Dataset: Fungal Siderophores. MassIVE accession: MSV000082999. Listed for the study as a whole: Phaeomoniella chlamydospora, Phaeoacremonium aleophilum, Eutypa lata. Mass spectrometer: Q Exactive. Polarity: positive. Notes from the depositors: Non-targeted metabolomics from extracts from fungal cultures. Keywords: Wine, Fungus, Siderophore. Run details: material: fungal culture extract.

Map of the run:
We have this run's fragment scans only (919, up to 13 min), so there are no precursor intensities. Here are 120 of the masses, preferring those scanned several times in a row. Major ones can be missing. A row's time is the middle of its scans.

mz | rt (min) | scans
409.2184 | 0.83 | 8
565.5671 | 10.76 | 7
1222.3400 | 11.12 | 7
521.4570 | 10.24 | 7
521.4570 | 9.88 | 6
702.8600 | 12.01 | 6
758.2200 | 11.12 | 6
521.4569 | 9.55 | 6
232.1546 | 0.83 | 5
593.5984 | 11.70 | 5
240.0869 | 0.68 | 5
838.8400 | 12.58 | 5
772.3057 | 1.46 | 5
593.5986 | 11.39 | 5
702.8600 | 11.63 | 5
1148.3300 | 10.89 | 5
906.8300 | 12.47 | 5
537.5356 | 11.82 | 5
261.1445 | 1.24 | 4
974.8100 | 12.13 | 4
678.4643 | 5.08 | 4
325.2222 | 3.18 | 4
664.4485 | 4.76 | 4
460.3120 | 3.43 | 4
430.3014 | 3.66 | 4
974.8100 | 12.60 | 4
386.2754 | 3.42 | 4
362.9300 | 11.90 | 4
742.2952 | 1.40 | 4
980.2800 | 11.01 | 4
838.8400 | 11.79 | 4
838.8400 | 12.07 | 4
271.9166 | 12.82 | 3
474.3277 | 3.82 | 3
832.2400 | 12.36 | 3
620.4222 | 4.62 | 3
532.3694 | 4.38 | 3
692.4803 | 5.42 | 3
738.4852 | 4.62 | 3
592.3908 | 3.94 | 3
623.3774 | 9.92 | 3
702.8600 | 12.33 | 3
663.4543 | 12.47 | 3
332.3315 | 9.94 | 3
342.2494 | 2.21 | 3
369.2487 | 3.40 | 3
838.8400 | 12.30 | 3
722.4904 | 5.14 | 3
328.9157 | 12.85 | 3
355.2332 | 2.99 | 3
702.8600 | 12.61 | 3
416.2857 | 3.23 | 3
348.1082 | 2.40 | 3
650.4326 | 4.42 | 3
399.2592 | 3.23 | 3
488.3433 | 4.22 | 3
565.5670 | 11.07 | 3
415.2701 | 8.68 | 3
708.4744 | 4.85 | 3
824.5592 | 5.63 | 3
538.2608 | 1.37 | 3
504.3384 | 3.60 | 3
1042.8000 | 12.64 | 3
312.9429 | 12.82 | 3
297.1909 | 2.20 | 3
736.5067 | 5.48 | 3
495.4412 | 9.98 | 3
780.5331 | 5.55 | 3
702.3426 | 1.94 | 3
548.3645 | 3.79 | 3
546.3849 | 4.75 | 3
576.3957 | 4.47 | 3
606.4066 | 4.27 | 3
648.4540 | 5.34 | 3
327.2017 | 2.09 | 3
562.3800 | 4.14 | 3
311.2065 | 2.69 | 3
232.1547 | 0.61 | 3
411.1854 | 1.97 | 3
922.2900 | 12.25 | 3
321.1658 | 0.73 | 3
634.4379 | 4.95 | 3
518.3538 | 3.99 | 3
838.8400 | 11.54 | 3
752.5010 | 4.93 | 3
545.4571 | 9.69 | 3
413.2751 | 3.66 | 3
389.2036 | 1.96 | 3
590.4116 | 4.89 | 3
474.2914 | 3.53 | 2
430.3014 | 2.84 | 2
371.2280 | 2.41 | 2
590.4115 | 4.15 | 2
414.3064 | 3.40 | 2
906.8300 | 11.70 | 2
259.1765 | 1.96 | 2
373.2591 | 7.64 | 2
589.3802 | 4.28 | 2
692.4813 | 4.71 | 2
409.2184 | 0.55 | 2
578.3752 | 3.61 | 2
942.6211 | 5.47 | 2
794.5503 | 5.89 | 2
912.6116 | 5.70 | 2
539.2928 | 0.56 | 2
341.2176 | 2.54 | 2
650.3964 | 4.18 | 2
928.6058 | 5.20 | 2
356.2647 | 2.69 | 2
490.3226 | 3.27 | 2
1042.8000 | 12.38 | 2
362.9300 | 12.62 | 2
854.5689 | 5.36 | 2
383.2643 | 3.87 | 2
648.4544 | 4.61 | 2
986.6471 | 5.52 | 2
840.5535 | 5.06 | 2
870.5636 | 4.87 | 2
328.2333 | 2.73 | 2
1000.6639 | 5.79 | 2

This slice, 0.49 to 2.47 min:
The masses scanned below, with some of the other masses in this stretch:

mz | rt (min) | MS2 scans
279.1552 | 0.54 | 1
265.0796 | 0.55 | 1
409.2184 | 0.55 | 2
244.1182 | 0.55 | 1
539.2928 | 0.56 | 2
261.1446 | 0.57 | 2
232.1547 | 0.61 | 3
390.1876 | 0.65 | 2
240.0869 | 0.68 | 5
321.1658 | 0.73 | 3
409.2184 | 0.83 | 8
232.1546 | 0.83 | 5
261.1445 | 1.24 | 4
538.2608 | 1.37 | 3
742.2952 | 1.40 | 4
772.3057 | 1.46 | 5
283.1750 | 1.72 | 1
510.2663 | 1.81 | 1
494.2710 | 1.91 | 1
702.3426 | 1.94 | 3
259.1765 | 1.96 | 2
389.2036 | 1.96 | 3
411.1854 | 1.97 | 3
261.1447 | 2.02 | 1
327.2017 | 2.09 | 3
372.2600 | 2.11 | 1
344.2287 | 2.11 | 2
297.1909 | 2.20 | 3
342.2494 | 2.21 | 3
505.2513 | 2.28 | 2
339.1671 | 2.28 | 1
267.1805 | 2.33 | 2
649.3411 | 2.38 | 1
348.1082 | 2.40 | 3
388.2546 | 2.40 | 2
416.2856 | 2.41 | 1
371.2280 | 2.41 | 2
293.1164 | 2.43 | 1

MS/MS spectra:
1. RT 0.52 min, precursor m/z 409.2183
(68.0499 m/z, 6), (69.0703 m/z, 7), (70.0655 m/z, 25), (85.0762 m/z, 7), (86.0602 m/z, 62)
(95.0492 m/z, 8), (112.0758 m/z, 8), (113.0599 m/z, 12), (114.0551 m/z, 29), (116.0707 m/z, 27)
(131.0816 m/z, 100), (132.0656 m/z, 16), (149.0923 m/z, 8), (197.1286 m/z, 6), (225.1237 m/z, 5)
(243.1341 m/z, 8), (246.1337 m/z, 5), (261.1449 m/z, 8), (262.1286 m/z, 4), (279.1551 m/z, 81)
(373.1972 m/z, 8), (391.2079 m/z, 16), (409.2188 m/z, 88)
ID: Ion C17H33N2O9+, likely [M+H]+ of C17H32N2O9; structure open. Estimated probability 0.82.
Fragment ions: 68.0499 = C4H6N+; 69.0703 = C5H9+; 70.0655 = C4H8N+; 85.0762 = C4H9N2+; 86.0602 = C4H8NO+; 95.0492 = C6H7O+; 112.0758 = C6H10NO+; 113.0599 = C6H9O2+; 114.0551 = C5H8NO2+; 116.0707 = C5H10NO2+; 131.0816 = C5H11N2O2+; 132.0656 = C5H10NO3+; 149.0923 = C5H13N2O3+; 197.1286 = C10H17N2O2+; 243.1341 = C11H19N2O4+; 246.1337 = C11H20NO5+; 261.1449 = C11H21N2O5+; 262.1286 = C11H20NO6+; 279.1551 = C11H23N2O6+; 373.1972 = C17H29N2O7+; 391.2079 = C17H31N2O8+; 409.2188 = C17H33N2O9+ (precursor)

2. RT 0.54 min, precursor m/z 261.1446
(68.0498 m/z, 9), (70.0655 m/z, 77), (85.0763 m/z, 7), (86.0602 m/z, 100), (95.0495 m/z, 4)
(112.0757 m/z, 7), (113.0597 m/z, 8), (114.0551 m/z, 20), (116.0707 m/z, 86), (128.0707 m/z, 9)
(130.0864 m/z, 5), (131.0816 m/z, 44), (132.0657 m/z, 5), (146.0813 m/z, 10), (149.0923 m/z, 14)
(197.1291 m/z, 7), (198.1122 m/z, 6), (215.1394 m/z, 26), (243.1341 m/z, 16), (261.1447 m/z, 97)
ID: Composition C11H21N2O5+; not identified further. Estimated probability 1.00. Likely class: Carboxylic acids and derivatives.
Fragment ions: 68.0498 = C4H6N+; 70.0655 = C4H8N+; 85.0763 = C4H9N2+; 86.0602 = C4H8NO+; 95.0495 = C6H7O+; 112.0757 = C6H10NO+; 113.0597 = C6H9O2+; 114.0551 = C5H8NO2+; 116.0707 = C5H10NO2+; 128.0707 = C6H10NO2+; 130.0864 = C6H12NO2+; 131.0816 = C5H11N2O2+; 132.0657 = C5H10NO3+; 146.0813 = C6H12NO3+; 149.0923 = C5H13N2O3+; 197.1291 = C10H17N2O2+; 198.1122 = C10H16NO3+; 215.1394 = C10H19N2O3+; 243.1341 = C11H19N2O4+; 261.1447 = C11H21N2O5+ (precursor)

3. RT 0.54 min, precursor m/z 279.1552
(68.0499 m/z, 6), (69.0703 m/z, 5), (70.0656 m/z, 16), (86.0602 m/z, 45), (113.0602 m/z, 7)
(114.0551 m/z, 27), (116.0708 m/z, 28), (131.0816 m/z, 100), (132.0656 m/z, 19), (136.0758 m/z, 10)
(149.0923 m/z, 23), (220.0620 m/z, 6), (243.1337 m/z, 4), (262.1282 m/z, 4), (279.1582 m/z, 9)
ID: Composition C11H23N2O6+; not identified further. Estimated probability 0.99. Likely class: Carboxylic acids and derivatives.
Fragment ions: 68.0499 = C4H6N+; 69.0703 = C5H9+; 70.0656 = C4H8N+; 86.0602 = C4H8NO+; 113.0602 = C6H9O2+; 114.0551 = C5H8NO2+; 116.0708 = C5H10NO2+; 131.0816 = C5H11N2O2+; 132.0656 = C5H10NO3+; 136.0758 = C8H10NO+; 149.0923 = C5H13N2O3+; 243.1337 = C11H19N2O4+; 262.1282 = C11H20NO6+; 279.1582 = C11H23N2O6+ (precursor)

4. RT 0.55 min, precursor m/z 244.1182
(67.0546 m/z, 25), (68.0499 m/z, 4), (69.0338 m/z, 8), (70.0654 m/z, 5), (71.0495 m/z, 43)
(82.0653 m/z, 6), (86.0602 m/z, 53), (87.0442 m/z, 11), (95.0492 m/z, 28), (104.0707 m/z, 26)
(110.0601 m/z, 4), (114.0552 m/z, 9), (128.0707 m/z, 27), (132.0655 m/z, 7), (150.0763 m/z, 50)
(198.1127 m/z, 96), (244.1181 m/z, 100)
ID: Composition C11H18NO5+; not identified further. Estimated probability 0.99.
Fragment ions: 67.0546 = C5H7+; 68.0499 = C4H6N+; 69.0338 = C4H5O+; 70.0654 = C4H8N+; 71.0495 = C4H7O+; 82.0653 = C5H8N+; 86.0602 = C4H8NO+; 87.0442 = C4H7O2+; 95.0492 = C6H7O+; 104.0707 = C4H10NO2+; 110.0601 = C6H8NO+; 114.0552 = C5H8NO2+; 128.0707 = C6H10NO2+; 132.0655 = C5H10NO3+; 150.0763 = C5H12NO4+; 198.1127 = C10H16NO3+; 244.1181 = C11H18NO5+ (precursor)

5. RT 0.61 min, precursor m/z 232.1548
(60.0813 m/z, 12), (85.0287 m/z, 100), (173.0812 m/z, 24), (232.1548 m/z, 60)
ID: Lipid CAR 4:0 (C11H22NO4, [M]+), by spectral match. The spectrum gives chain length, not branching or attachment site. Class: acylcarnitine.
Fragment ions: 60.0813 = C3H10N+; 85.0287 = C4H5O2+; 173.0812 = C8H13O4+; 232.1548 = C11H22NO4+ (precursor)

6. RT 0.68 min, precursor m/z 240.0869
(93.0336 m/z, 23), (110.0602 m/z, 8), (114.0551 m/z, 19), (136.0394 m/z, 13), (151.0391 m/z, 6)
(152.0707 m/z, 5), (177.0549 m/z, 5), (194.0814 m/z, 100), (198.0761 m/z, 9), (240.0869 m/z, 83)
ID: Ion C11H14NO5+, likely [M+H]+ of C11H13NO5; structure open. Estimated probability 0.96.
Fragment ions: 93.0336 = C6H5O+; 110.0602 = C6H8NO+; 114.0551 = C5H8NO2+; 136.0394 = C7H6NO2+; 151.0391 = C8H7O3+; 152.0707 = C8H10NO2+; 177.0549 = C10H9O3+; 194.0814 = C10H12NO3+; 198.0761 = C9H12NO4+; 240.0869 = C11H14NO5+ (precursor)
Ranked candidates for C11H13NO5 [M+H]+: Cc1cc(O)c(C2CCC(C(=O)O)N2)c(=O)o1 (in silico) 15%; CC(=NC(C)C(=O)O)c1c(O)oc(C)cc1=O (in silico) 3%; not listed 82%

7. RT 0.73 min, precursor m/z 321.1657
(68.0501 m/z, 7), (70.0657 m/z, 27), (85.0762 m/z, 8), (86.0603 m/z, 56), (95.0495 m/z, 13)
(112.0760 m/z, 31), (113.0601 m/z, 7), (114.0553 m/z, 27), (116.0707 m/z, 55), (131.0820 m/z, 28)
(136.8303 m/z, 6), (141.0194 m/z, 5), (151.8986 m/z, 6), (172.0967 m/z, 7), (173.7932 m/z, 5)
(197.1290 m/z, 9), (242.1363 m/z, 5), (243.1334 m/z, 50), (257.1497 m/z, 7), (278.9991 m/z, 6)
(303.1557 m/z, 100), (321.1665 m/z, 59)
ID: Ion C13H25N2O7+, likely [M+H]+ of C13H24N2O7; structure open. Estimated probability 0.98. Likely class: Carboxylic acids and derivatives.
Fragment ions: 68.0501 = C4H6N+; 70.0657 = C4H8N+; 85.0762 = C4H9N2+; 86.0603 = C4H8NO+; 95.0495 = C6H7O+; 112.0760 = C6H10NO+; 113.0601 = C6H9O2+; 114.0553 = C5H8NO2+; 116.0707 = C5H10NO2+; 131.0820 = C5H11N2O2+; 141.0194 = C6H5O4+; 172.0967 = C8H14NO3+; 197.1290 = C10H17N2O2+; 243.1334 = C11H19N2O4+; 257.1497 = C12H21N2O4+; 303.1557 = C13H23N2O6+; 321.1665 = C13H25N2O7+ (precursor)

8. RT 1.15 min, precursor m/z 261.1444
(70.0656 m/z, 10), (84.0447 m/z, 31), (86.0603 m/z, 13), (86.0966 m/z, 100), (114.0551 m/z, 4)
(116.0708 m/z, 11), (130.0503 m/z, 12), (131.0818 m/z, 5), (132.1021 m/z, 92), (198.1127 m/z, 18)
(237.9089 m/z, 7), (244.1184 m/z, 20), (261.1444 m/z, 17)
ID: gamma-Glutamylleucine, C11H20N2O5, [M+H]+, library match (level 2). SMILES CC(C)CC(N=C(O)CCC(N)C(=O)O)C(=O)O Stereochemistry is not determined. (Carboxylic acids and derivatives).
Fragment ions: 84.0447 = C4H6NO+; 86.0603 = C4H8NO+; 86.0966 = C5H12N+; 130.0503 = C5H8NO3+; 132.1021 = C6H14NO2+; 198.1127 = C10H16NO3+; 244.1184 = C11H18NO5+; 261.1444 = C11H21N2O5+ (precursor)

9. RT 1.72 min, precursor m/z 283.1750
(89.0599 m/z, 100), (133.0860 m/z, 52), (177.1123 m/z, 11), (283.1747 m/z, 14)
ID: Hexaethylene glycol, C12H26O7, [M+H]+, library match (level 2). SMILES C(COCCOCCOCCOCCO)OCCO. (Organooxygen compounds).
Fragment ions: 89.0599 = C4H9O2+; 283.1747 = C12H27O7+ (precursor)

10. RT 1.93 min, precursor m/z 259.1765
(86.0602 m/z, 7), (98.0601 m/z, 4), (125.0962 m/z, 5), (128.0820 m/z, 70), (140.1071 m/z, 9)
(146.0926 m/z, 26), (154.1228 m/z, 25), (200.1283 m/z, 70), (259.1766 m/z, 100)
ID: Ion C11H23N4O3+, likely [M+H]+ of C11H22N4O3; structure open. Estimated probability 0.95. Likely class: Carboxylic acids and derivatives.
Fragment ions: 86.0602 = C4H8NO+; 98.0601 = C5H8NO+; 125.0962 = C8H13O+; 128.0820 = C5H10N3O+; 140.1071 = C8H14NO+; 146.0926 = C5H12N3O2+; 154.1228 = C9H16NO+; 200.1283 = C10H18NO3+; 259.1766 = C11H23N4O3+ (precursor)
Ranked candidates for C11H22N4O3 [M+H]+: CC(C)CC(NC(=O)CCCN=C(N)N)C(=O)O (in silico) 20%; not listed 80%

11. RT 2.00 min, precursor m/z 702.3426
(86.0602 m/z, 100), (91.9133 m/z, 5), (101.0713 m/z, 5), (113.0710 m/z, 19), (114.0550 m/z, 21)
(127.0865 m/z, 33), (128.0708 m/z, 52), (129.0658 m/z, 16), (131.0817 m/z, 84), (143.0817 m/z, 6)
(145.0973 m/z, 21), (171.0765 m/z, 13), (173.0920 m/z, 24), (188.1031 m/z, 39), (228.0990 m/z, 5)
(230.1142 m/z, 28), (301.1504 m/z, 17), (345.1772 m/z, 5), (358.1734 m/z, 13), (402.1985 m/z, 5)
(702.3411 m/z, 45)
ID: Ion C28H48N9O12+, likely [M+H]+ of C28H47N9O12; structure open. Estimated probability 0.95. Likely class: Carboxylic acids and derivatives.
Fragment ions: 86.0602 = C4H8NO+; 101.0713 = C4H9N2O+; 113.0710 = C5H9N2O+; 114.0550 = C5H8NO2+; 127.0865 = C6H11N2O+; 128.0708 = C6H10NO2+; 129.0658 = C5H9N2O2+; 131.0817 = C5H11N2O2+; 143.0817 = C6H11N2O2+; 145.0973 = C6H13N2O2+; 171.0765 = C7H11N2O3+; 173.0920 = C7H13N2O3+; 188.1031 = C7H14N3O3+; 230.1142 = C9H16N3O4+; 345.1772 = C14H25N4O6+; 702.3411 = C28H48N9O12+ (precursor)
Ranked candidates for C28H47N9O12 [M+H]+: CC(=O)N(O)CCCC1NC(=O)CNC(=O)CNC(=O)C(C)NC(=O)C(CCCN(O)C(C)=O)NC(=O)C(CCCN(O)C(C)=O)NC1=O (in silico) 15%; CC(=O)N(O)CCCC1N=C(O)CN=C(O)C(C)N=C(O)CN=C(O)C(CCCN(O)C(C)=O)N=C(O)C(CCCN(O)C(C)=O)N=C1O 5%; not listed 80%

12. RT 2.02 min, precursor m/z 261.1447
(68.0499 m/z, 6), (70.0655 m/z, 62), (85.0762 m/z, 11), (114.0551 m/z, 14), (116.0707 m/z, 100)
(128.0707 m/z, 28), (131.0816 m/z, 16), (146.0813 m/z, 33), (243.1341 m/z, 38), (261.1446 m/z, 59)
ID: Composition C11H21N2O5+; not identified further. Estimated probability 1.00. Likely class: Carboxylic acids and derivatives.
Fragment ions: 68.0499 = C4H6N+; 70.0655 = C4H8N+; 85.0762 = C4H9N2+; 114.0551 = C5H8NO2+; 116.0707 = C5H10NO2+; 128.0707 = C6H10NO2+; 131.0816 = C5H11N2O2+; 146.0813 = C6H12NO3+; 243.1341 = C11H19N2O4+; 261.1446 = C11H21N2O5+ (precursor)

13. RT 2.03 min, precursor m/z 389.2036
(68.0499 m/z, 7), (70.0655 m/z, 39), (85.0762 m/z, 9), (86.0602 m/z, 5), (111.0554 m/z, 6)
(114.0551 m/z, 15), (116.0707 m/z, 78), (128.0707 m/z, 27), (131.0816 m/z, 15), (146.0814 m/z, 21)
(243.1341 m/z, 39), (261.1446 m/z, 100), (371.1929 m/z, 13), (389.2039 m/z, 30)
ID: Composition C16H29N4O7+; not identified further. Estimated probability 0.95. Likely class: Carboxylic acids and derivatives.
Fragment ions: 68.0499 = C4H6N+; 70.0655 = C4H8N+; 85.0762 = C4H9N2+; 86.0602 = C4H8NO+; 111.0554 = C5H7N2O+; 114.0551 = C5H8NO2+; 116.0707 = C5H10NO2+; 128.0707 = C6H10NO2+; 131.0816 = C5H11N2O2+; 146.0814 = C6H12NO3+; 243.1341 = C11H19N2O4+; 261.1446 = C11H21N2O5+; 371.1929 = C16H27N4O6+; 389.2039 = C16H29N4O7+ (precursor)

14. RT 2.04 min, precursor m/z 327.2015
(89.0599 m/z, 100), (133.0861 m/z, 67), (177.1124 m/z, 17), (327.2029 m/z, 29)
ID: Composition C14H31O8+; not identified further. Estimated probability 1.00. Likely class: Organooxygen compounds.
Fragment ions: 89.0599 = C4H9O2+; 327.2029 = C14H31O8+ (precursor)

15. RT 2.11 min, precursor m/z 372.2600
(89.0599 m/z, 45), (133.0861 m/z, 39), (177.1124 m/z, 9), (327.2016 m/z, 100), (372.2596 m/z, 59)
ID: Ion C16H38NO8+, likely [M+NH4]+ of C16H34O8; structure open. Estimated probability 0.94. Likely class: Organooxygen compounds.
Fragment ions: 89.0599 = C4H9O2+; 327.2016 = C14H31O8+; 372.2596 = C16H38NO8+ (precursor)
Ranked candidates for C16H34O8 [M+NH4]+: CCOCCOCCOCCOCCOCCOCCOCCO 20%; not listed 80%

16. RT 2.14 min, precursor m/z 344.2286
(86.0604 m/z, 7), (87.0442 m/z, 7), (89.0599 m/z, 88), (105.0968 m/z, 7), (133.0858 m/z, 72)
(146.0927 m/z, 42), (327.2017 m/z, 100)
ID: [M+NH4]+ of C14H30O8: heptaethylene glycol, OCCOCCOCCOCCOCCOCCOCCO. Estimated probability 0.92. Likely class: Organooxygen compounds.
Fragment ions: 87.0442 = C4H7O2+; 89.0599 = C4H9O2+; 327.2017 = C14H31O8+
Ranked candidates for C14H30O8 [M+NH4]+: heptaethylene glycol, OCCOCCOCCOCCOCCOCCOCCO 92%; not listed 8%

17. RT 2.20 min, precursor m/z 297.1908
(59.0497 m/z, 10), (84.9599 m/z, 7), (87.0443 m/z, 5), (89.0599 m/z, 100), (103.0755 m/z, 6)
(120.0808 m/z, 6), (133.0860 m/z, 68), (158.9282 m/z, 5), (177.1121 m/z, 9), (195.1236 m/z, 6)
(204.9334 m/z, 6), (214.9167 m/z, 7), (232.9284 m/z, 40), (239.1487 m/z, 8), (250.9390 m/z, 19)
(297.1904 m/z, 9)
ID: Ion C13H29O7+, likely [M+H]+ of C13H28O7; structure open. Estimated probability 0.99. Likely class: Organooxygen compounds.
Fragment ions: 59.0497 = C3H7O+; 87.0443 = C4H7O2+; 89.0599 = C4H9O2+; 103.0755 = C5H11O2+; 195.1236 = C8H19O5+; 239.1487 = C10H23O6+; 297.1904 = C13H29O7+ (precursor)
Ranked candidates for C13H28O7 [M+H]+: OCCCOCCOCCOCCOCCOCCO 14%; hexaethylene glycol monomethyl ether, COCCOCCOCCOCCOCCOCCO 12%; CC(CO)OCCOCCOCCOCCOCCO (in silico) 8%; CC(O)COCCOCCOCCOCCOCCO 7%; not listed 59%

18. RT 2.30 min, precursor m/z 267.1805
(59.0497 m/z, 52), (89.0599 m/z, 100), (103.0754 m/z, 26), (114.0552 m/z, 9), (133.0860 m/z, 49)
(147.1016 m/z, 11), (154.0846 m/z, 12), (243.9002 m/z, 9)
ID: Ion C12H27O6+, likely [M+H]+ of C12H26O6; structure open. Estimated probability 0.98. Likely class: Organooxygen compounds.
Fragment ions: 59.0497 = C3H7O+; 89.0599 = C4H9O2+; 103.0754 = C5H11O2+; 147.1016 = C7H15O3+
Ranked candidates for C12H26O6 [M+H]+: CC(O)COCCOCCOCCOCC(C)O 8%; CC(CO)OCCOCCOCCOC(C)CO 5%; OCCCOCCOCCOCCOCCCO 5%; CC(CO)OCC(C)OCCOCCOCCO (in silico) 4%; CC(O)COC(C)COCCOCCOCCO (in silico) 3%; not listed 75%

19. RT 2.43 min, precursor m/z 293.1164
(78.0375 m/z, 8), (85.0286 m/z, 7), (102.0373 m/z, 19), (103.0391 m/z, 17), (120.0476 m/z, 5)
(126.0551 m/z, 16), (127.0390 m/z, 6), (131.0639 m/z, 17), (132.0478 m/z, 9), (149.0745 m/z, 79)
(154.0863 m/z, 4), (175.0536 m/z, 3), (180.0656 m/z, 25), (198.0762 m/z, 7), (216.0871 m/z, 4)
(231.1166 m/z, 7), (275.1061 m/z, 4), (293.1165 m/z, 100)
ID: Composition C11H21N2O5S+; not identified further. Estimated probability 0.91.
Fragment ions: 78.0375 = C2H8NS+; 85.0286 = C4H5O2+; 102.0373 = C4H8NS+; 103.0391 = C4H7O3+; 120.0476 = C4H10NOS+; 126.0551 = C6H8NO2+; 127.0390 = C6H7O3+; 131.0639 = C5H11N2S+; 132.0478 = C5H10NOS+; 149.0745 = C5H13N2OS+; 154.0863 = C8H12NO2+; 175.0536 = C6H11N2O2S+; 180.0656 = C9H10NO3+; 198.0762 = C9H12NO4+; 216.0871 = C9H14NO5+; 231.1166 = C10H19N2O2S+; 275.1061 = C11H19N2O4S+; 293.1165 = C11H21N2O5S+ (precursor)

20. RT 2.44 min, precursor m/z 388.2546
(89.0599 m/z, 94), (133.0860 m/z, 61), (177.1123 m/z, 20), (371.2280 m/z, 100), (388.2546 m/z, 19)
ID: [M+NH4]+ of C16H34O9: Octaethylene glycol, OCCOCCOCCOCCOCCOCCOCCOCCO. Estimated probability 0.92. Likely class: Organooxygen compounds.
Fragment ions: 89.0599 = C4H9O2+; 371.2280 = C16H35O9+; 388.2546 = C16H38NO9+ (precursor)
Ranked candidates for C16H34O9 [M+NH4]+: Octaethylene glycol, OCCOCCOCCOCCOCCOCCOCCOCCO 92%; not listed 8%

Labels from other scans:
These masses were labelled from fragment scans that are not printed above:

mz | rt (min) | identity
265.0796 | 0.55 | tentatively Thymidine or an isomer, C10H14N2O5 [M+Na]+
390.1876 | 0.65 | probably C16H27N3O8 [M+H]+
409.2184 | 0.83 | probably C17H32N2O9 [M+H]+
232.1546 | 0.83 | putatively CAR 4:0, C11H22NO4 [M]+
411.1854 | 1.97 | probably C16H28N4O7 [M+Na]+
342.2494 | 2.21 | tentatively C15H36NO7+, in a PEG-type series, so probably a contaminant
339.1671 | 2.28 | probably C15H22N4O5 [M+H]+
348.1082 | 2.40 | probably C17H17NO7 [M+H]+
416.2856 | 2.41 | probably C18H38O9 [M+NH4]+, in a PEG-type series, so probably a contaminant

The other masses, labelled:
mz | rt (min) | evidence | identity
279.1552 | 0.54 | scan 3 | C11H23N2O6+
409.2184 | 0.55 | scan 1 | probably C17H32N2O9 [M+H]+
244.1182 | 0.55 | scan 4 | C11H18NO5+
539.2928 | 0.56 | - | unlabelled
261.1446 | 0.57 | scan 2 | C11H21N2O5+
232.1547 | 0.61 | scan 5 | putatively CAR 4:0, C11H22NO4 [M]+
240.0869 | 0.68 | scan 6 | probably C11H13NO5 [M+H]+
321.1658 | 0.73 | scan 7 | probably C13H24N2O7 [M+H]+
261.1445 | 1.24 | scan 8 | putatively gamma-Glutamylleucine or an isomer, C11H20N2O5 [M+H]+
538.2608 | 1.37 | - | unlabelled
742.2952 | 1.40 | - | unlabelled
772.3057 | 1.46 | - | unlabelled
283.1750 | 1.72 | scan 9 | putatively Hexaethylene glycol, C12H26O7 [M+H]+, usually a lab contaminant
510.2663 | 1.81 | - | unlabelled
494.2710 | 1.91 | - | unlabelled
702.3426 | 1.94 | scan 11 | probably C28H47N9O12 [M+H]+
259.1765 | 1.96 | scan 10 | probably C11H22N4O3 [M+H]+
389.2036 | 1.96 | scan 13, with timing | probably [M+H]+ of the molecule that gives 411.1854 (C16H28N4O7)
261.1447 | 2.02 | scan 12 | C11H21N2O5+
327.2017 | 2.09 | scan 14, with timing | probably [M+H]+ of the molecule that gives 344.2287 (heptaethylene glycol), usually a lab contaminant
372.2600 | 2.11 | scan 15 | probably C16H34O8 [M+NH4]+, in a PEG-type series, so probably a contaminant
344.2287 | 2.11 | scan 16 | heptaethylene glycol, C14H30O8 [M+NH4]+, usually a lab contaminant
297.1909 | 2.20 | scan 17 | probably C13H28O7 [M+H]+, in a PEG-type series, so probably a contaminant
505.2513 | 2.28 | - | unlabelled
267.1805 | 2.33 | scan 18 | probably C12H26O6 [M+H]+, in a PEG-type series, so probably a contaminant
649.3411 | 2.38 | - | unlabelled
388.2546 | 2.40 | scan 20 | Octaethylene glycol, C16H34O9 [M+NH4]+, usually a lab contaminant
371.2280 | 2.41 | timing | probably [M+H]+ of the molecule that gives 388.2546 (Octaethylene glycol), usually a lab contaminant
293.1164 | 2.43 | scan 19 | C11H21N2O5S+

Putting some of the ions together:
- At 1.97 min, 2 masses probably come from one molecule, C16H28N4O7: 411.1854 [M+Na]+ and 389.2036 [M+H]+.
- At 2.11 min, 2 masses probably come from one molecule, heptaethylene glycol (C14H30O8), usually a lab contaminant: 344.2287 [M+NH4]+ and 327.2017 [M+H]+.
- At 2.40 min, 2 masses probably come from one molecule, Octaethylene glycol (C16H34O9), usually a lab contaminant: 388.2546 [M+NH4]+ and 371.2280 [M+H]+.